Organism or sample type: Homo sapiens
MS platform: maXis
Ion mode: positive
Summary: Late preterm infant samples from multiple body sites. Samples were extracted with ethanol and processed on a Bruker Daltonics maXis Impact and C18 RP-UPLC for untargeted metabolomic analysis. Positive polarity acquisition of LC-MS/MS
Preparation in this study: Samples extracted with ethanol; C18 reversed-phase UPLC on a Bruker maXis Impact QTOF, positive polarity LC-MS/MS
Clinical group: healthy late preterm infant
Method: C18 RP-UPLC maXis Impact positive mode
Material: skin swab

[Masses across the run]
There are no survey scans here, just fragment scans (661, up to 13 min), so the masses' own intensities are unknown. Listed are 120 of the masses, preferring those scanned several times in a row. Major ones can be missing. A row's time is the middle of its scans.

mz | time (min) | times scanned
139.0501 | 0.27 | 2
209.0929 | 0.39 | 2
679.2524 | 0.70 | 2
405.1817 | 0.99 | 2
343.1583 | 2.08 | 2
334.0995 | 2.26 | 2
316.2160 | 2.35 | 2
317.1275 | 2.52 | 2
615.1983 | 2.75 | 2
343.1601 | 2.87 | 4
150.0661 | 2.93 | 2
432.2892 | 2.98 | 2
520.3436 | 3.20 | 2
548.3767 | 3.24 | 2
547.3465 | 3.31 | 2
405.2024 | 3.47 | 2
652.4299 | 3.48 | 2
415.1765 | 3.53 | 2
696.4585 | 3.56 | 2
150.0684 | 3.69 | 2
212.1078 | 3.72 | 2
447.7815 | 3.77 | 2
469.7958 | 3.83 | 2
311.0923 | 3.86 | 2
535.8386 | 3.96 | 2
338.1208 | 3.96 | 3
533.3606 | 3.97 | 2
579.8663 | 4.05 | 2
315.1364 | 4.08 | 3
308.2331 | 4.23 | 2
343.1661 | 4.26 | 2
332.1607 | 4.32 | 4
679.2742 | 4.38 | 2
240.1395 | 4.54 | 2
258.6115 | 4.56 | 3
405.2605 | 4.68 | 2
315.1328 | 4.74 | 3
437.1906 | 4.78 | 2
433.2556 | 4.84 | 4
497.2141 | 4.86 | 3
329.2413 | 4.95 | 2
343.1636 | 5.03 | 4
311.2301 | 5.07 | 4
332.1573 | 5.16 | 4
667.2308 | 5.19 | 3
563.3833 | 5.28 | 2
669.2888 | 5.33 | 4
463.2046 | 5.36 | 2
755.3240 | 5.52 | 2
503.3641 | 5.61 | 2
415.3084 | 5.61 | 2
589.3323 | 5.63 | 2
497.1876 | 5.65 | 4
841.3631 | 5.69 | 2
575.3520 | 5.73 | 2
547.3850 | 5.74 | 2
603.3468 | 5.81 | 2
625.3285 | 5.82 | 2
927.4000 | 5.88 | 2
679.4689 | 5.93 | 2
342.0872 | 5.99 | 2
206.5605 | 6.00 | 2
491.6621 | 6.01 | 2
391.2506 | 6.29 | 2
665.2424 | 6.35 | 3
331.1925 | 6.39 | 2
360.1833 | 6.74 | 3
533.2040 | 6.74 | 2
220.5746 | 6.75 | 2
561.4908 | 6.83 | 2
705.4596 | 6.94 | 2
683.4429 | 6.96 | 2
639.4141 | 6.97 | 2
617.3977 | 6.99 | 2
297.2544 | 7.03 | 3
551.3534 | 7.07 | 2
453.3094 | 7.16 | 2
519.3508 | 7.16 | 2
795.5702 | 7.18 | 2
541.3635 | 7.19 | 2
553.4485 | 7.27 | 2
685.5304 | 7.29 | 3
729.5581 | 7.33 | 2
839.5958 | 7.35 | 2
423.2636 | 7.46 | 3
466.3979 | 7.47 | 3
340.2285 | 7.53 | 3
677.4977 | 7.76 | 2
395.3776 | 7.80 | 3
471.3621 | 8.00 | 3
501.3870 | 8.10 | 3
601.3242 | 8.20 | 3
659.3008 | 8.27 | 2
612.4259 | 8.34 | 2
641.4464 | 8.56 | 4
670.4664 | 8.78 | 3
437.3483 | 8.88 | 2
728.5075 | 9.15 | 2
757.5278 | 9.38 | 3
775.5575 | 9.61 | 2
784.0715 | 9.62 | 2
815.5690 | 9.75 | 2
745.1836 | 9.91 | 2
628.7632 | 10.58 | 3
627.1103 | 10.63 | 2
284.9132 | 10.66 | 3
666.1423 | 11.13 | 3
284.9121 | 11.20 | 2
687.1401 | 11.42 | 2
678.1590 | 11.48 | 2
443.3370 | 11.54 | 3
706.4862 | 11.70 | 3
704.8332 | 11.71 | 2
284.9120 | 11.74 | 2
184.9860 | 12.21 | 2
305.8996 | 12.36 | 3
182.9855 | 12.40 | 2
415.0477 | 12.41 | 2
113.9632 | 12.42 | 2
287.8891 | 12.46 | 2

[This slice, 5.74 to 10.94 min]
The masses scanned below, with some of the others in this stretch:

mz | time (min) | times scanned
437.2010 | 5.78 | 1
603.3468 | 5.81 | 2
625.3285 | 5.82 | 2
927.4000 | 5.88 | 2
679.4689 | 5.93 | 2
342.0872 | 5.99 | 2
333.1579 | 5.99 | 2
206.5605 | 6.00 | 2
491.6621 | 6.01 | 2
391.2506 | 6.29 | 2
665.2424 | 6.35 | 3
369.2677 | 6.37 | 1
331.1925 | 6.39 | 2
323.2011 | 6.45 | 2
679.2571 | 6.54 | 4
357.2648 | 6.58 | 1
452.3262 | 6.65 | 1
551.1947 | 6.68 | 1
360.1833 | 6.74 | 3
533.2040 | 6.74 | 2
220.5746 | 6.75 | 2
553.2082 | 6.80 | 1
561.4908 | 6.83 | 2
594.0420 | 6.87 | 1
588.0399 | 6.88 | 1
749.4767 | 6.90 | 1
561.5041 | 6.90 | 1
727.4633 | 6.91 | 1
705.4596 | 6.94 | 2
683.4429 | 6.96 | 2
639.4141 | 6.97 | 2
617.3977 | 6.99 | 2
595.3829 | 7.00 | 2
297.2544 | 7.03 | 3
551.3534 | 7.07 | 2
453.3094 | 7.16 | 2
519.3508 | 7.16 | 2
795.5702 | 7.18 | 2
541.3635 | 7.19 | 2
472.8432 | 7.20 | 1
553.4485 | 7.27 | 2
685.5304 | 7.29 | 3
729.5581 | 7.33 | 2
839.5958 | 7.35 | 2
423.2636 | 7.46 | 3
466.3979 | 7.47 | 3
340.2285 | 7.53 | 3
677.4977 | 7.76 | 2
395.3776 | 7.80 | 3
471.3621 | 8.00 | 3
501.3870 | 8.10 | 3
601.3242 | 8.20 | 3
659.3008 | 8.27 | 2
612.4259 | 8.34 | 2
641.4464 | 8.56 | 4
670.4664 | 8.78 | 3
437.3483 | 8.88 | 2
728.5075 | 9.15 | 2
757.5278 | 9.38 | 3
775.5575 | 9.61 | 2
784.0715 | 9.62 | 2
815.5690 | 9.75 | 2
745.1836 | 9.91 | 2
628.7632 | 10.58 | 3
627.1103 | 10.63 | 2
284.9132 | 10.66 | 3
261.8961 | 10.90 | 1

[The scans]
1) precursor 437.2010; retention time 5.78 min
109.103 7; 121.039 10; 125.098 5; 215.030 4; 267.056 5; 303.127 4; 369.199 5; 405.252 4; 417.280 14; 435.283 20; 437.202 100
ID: Tentative composition C23H30N2NaO5+. This ion alone may not settle the call.

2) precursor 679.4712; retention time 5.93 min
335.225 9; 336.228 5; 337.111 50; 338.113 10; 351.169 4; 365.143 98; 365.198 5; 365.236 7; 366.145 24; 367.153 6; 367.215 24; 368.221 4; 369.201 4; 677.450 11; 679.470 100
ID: Formula candidates: C39H68O7P+, score 0.19. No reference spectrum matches.

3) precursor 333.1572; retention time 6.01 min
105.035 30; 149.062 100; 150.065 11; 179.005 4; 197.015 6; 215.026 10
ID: Tentative composition C16H21N4O4+. This spectrum alone may not be enough to confirm it.
Peak assignments:
  105.035 = C7H5O+
  149.062 = C9H9O2+
Candidates for C16H20N4O4 [M+H]+, with the chance of each:
  0.33 Glutaminyl-tryptophan, NC(=O)CCC(N)C(=O)NC(Cc1c[nH]c2ccccc12)C(=O)O
  0.67 other

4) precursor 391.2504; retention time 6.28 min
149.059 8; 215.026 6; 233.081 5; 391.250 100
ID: Tentative composition C21H36NaO5+. This ion alone may not settle the call.
Peak assignments:
  233.081 = C11H14NaO4+
  391.250 = C21H36NaO5+ (precursor)

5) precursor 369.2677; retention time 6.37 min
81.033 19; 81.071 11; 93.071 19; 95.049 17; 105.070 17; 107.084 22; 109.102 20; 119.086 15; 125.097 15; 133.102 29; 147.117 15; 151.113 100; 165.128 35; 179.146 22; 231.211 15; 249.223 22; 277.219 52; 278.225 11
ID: Tentative composition C21H37O5+. This scan alone may not settle the call.
Peak assignments:
  81.033 = C5H5O+
  81.071 = C6H9+
  93.071 = C7H9+
  95.049 = C6H7O+
  105.070 = C8H9+
  109.102 = C8H13+
  119.086 = C9H11+
  125.097 = C8H13O+
  133.102 = C10H13+
  147.117 = C11H15+
  151.113 = C10H15O+
  165.128 = C11H17O+
  231.211 = C17H27+
  249.223 = C17H29O+
  277.219 = C18H29O2+

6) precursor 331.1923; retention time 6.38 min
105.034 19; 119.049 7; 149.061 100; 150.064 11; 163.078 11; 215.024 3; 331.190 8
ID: [M+Na]+ of C18H28O4; best candidate, uncertain: 2-(2-heptoxyethoxy)ethyl benzoate, CCCCCCCOCCOCCOC(=O)c1ccccc1.
Peak assignments:
  105.034 = C7H5O+
  119.049 = C8H7O+
  149.061 = C9H9O2+
  331.190 = C18H28NaO4+ (precursor)
Candidates for C18H28O4 [M+Na]+, with the chance of each:
  0.58 2-(2-heptoxyethoxy)ethyl benzoate, CCCCCCCOCCOCCOC(=O)c1ccccc1
  0.42 other

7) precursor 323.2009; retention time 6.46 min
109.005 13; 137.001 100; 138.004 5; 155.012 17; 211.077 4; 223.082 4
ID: C15H32O5P+; most likely C15H31O5P as [M+H]+. No structure assigned. Class: Organic phosphonic acids and derivatives. This scan alone may not settle the call.
Peak assignments:
  109.005 = C2H6O3P+
  137.001 = C3H6O4P+
Candidates for C15H31O5P [M+H]+, with the chance of each:
  0.36 butyl 3-dibutoxyphosphorylpropanoate, CCCCOC(=O)CCP(=O)(OCCCC)OCCCC
  0.64 other

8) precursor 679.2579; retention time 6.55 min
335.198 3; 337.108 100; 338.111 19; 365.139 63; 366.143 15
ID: Tentative composition C38H40NaO10+. This ion alone may not settle the call.

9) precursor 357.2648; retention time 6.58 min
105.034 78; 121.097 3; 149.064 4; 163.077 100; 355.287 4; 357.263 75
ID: Formula candidates: C20H37O5+, score 0.55. Top candidate: [M+H]+ of C20H36O5. Under C20H37O5+: peaks explained: 163.077 C10H11O2+, 105.034 C7H5O+. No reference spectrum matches.

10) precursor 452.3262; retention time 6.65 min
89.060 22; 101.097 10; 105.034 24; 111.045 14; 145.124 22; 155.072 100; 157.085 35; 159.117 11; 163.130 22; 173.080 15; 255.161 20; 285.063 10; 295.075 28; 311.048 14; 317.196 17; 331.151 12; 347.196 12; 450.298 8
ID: [M+NH4]+ of C22H42O8; best candidate, uncertain: Bis[2-(2-butoxyethoxy)ethyl] hexandioate, CCCCOCCOCCOC(=O)CCCCC(=O)OCCOCCOCCCC.
Peak assignments:
  89.060 = C4H9O2+
  101.097 = C6H13O+
  105.034 = C7H5O+
  111.045 = C6H7O2+
  145.124 = C8H17O2+
  155.072 = C8H11O3+
  157.085 = C8H13O3+
  159.117 = C12H15+
  173.080 = C8H13O4+
Candidates for C22H42O8 [M+NH4]+, with the chance of each:
  0.64 Bis[2-(2-butoxyethoxy)ethyl] hexandioate, CCCCOCCOCCOC(=O)CCCCC(=O)OCCOCCOCCCC
  0.05 bis[2-[2-(2-methylpropoxy)ethoxy]ethyl] hexanedioate, CC(C)COCCOCCOC(=O)CCCCC(=O)OCCOCCOCC(C)C
  0.31 other

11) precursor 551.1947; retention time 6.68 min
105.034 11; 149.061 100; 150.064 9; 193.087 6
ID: Composition C30H31O10+; not identified further. Class: Benzene and substituted derivatives. This scan alone may not settle the call.
Peak assignments:
  105.034 = C7H5O+
  149.061 = C9H9O2+
  193.087 = C11H13O3+

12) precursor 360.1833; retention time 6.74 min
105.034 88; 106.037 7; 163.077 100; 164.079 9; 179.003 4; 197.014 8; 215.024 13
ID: Tentative composition C20H26NO5+. This ion alone may not settle the call.
Peak assignments:
  105.034 = C7H5O+
  163.077 = C10H11O2+

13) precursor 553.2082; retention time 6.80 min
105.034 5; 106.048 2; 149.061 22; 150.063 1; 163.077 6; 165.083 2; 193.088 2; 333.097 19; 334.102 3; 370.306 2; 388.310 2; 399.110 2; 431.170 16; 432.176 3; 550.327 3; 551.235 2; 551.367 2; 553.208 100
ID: C28H34NaO10+; most likely C28H34O10 as [M+Na]+. No structure assigned.
Peak assignments:
  105.034 = C7H5O+
  149.061 = C9H9O2+
  163.077 = C10H11O2+
  193.088 = C11H13O3+
  553.208 = C28H34NaO10+ (precursor)
Candidates for C28H34O10 [M+Na]+, with the chance of each:
  0.07 bis[2-(2-benzoyloxyethoxy)ethyl] hexanedioate, O=C(CCCCC(=O)OCCOCCOC(=O)c1ccccc1)OCCOCCOC(=O)c1ccccc1
  0.04 O=C(CCC(=O)OCCOCCOC(=O)c1ccccc1)OCCCOCCCOC(=O)c1ccccc1 (in silico)
  0.89 other

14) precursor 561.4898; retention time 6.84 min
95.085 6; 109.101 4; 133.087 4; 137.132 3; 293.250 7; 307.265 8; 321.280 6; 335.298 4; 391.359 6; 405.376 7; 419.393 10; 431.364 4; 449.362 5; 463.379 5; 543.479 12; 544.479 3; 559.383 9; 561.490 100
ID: Tentative composition C36H65O4+. Class: Fatty Acyls.
Peak assignments:
  95.085 = C7H11+
  109.101 = C8H13+
  137.132 = C10H17+
  293.250 = C19H33O2+
  307.265 = C20H35O2+
  321.280 = C21H37O2+
  335.298 = C22H39O2+
  391.359 = C26H47O2+
  405.376 = C27H49O2+
  419.393 = C28H51O2+
  449.362 = C28H49O4+
  463.379 = C29H51O4+
  543.479 = C36H63O3+
  561.490 = C36H65O4+ (precursor)

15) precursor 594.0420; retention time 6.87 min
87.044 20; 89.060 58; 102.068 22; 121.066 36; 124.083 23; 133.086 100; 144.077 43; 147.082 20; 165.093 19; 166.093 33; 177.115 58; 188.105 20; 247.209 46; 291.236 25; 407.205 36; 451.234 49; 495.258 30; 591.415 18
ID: By mass alone: 89.060 C4H9O2+, 87.044 C4H7O2+. Commonly read as 89.060 (polyethylene glycol unit), though other structures fit. Formula: undetermined. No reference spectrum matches.

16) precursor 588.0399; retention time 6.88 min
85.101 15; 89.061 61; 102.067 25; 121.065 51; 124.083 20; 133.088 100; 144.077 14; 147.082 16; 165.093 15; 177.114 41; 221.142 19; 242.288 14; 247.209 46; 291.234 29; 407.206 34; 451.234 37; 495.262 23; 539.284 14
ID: By mass alone: 89.061 C4H9O2+, 85.101 C6H13+. Commonly read as 89.061 (polyethylene glycol unit), though other structures fit. Formula: undetermined. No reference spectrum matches.

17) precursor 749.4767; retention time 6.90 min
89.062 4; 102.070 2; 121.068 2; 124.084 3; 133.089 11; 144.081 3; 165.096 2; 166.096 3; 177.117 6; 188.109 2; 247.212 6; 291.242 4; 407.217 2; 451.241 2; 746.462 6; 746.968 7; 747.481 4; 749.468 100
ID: By mass alone: 89.062 C4H9O2+. Commonly read as 89.062 (polyethylene glycol unit), though other structures fit. Formula: undetermined. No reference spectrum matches.

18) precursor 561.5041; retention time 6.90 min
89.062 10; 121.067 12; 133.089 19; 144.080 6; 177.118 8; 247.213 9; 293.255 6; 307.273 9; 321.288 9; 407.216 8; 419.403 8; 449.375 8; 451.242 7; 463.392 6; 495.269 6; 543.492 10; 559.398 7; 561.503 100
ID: Precursor loses H2O to 543.492. Formula: undetermined. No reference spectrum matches.

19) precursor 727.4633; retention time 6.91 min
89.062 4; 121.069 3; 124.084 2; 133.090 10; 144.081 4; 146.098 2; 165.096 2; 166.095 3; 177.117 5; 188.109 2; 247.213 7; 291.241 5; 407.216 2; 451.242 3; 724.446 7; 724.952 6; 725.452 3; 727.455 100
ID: By mass alone: 89.062 C4H9O2+. Commonly read as 89.062 (polyethylene glycol unit), though other structures fit. Formula: undetermined. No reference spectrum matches.

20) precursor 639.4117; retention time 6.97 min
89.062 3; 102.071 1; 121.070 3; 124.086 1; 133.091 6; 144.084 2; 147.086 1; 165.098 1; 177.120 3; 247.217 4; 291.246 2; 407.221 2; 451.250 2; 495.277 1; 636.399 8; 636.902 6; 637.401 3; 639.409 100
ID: Tentative composition C33H60NaO10+. This scan alone may not settle the call.

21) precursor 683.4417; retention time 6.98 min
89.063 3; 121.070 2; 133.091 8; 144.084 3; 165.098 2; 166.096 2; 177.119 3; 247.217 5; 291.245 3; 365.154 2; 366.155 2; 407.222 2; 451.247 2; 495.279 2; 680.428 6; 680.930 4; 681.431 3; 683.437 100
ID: Tentative composition C35H64NaO11+. This scan alone may not settle the call.

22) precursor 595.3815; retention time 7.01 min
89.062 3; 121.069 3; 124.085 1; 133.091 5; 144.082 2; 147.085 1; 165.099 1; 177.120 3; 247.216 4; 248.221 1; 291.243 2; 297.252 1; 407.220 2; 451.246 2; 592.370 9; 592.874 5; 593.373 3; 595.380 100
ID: Tentative composition C31H56NaO9+. This scan alone may not settle the call.

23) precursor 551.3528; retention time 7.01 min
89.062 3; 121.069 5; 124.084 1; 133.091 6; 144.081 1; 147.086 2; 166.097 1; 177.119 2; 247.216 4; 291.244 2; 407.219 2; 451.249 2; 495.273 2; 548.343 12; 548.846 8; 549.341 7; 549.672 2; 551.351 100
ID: Tentative composition C29H52NaO8+. This ion alone may not settle the call.

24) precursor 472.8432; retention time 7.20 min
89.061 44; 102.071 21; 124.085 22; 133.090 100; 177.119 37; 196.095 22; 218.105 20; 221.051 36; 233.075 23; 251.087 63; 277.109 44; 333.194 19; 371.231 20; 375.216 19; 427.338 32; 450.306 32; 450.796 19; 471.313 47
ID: By mass alone: 89.061 C4H9O2+. Commonly read as 89.061 (polyethylene glycol unit), though other structures fit. Formula: undetermined. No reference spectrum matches.

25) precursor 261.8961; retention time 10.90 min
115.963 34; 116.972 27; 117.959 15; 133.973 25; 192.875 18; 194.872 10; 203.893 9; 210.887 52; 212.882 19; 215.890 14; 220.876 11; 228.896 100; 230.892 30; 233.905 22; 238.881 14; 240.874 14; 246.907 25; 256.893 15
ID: Likely inorganic or metal-containing ion.

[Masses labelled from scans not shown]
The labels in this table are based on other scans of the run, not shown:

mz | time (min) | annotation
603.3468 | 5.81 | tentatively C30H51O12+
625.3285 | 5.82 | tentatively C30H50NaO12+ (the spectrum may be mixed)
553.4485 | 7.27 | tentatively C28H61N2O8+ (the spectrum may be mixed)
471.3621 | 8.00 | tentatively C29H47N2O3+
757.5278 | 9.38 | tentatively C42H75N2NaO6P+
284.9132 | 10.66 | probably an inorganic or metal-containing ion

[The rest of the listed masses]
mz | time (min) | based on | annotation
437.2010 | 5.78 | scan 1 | tentatively C23H30N2NaO5+
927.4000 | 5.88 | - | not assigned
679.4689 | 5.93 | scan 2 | not assigned
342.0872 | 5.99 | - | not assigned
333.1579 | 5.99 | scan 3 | tentatively C16H21N4O4+
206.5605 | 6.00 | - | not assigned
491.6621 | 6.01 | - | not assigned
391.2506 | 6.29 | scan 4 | tentatively C21H36NaO5+
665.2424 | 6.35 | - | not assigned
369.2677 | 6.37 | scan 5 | tentatively C21H37O5+
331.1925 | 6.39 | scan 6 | tentatively 2-(2-heptoxyethoxy)ethyl benzoate, C18H28O4 [M+Na]+, usually a lab contaminant
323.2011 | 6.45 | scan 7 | probably C15H31O5P [M+H]+
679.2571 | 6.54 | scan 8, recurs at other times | tentatively C38H40NaO10+ (perhaps background, or a peak's tail)
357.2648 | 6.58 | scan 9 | not assigned
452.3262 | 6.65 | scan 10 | tentatively Bis[2-(2-butoxyethoxy)ethyl] hexandioate, C22H42O8 [M+NH4]+, usually a lab contaminant
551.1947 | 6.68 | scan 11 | probably C30H31O10+
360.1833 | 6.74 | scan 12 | tentatively C20H26NO5+
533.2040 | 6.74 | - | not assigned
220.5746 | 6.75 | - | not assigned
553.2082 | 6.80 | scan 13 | probably C28H34O10 [M+Na]+
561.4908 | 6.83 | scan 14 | tentatively C36H65O4+
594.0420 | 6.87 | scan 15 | not assigned
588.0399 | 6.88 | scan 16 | not assigned
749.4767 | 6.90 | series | likely an ethoxylated polymer, one of a series with steps of C2H4O
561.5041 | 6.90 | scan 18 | not assigned
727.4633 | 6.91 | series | likely an ethoxylated polymer, one of a series with steps of C2H4O
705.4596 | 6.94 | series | likely an ethoxylated polymer, one of a series with steps of C2H4O
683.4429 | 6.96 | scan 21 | tentatively C35H64NaO11+, in a PEG-type series, so probably a contaminant
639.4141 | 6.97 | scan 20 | tentatively C33H60NaO10+
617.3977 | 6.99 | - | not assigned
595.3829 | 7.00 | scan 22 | tentatively C31H56NaO9+
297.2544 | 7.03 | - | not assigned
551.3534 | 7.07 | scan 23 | tentatively C29H52NaO8+
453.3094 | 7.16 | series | likely an ethoxylated polymer, one of a series with steps of C2H4O
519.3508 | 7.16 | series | likely an ethoxylated polymer, one of a series with steps of C2H4O
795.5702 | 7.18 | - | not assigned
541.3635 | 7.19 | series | likely an ethoxylated polymer, one of a series with steps of C2H4O
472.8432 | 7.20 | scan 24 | not assigned
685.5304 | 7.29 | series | likely an ethoxylated polymer, one of a series with steps of C2H4O
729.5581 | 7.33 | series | likely an ethoxylated polymer, one of a series with steps of C2H4O
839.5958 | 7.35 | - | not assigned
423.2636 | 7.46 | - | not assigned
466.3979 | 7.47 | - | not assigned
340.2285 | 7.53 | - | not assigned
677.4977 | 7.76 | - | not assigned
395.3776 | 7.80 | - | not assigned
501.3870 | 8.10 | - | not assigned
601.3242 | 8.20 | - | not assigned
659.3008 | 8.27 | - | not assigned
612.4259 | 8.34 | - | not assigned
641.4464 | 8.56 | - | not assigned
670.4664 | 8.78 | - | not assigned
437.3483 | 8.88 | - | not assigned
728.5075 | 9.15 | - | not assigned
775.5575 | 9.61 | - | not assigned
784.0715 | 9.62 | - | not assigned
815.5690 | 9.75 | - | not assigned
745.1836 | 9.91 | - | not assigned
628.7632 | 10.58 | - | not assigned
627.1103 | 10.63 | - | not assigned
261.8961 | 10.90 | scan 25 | probably an inorganic or metal-containing ion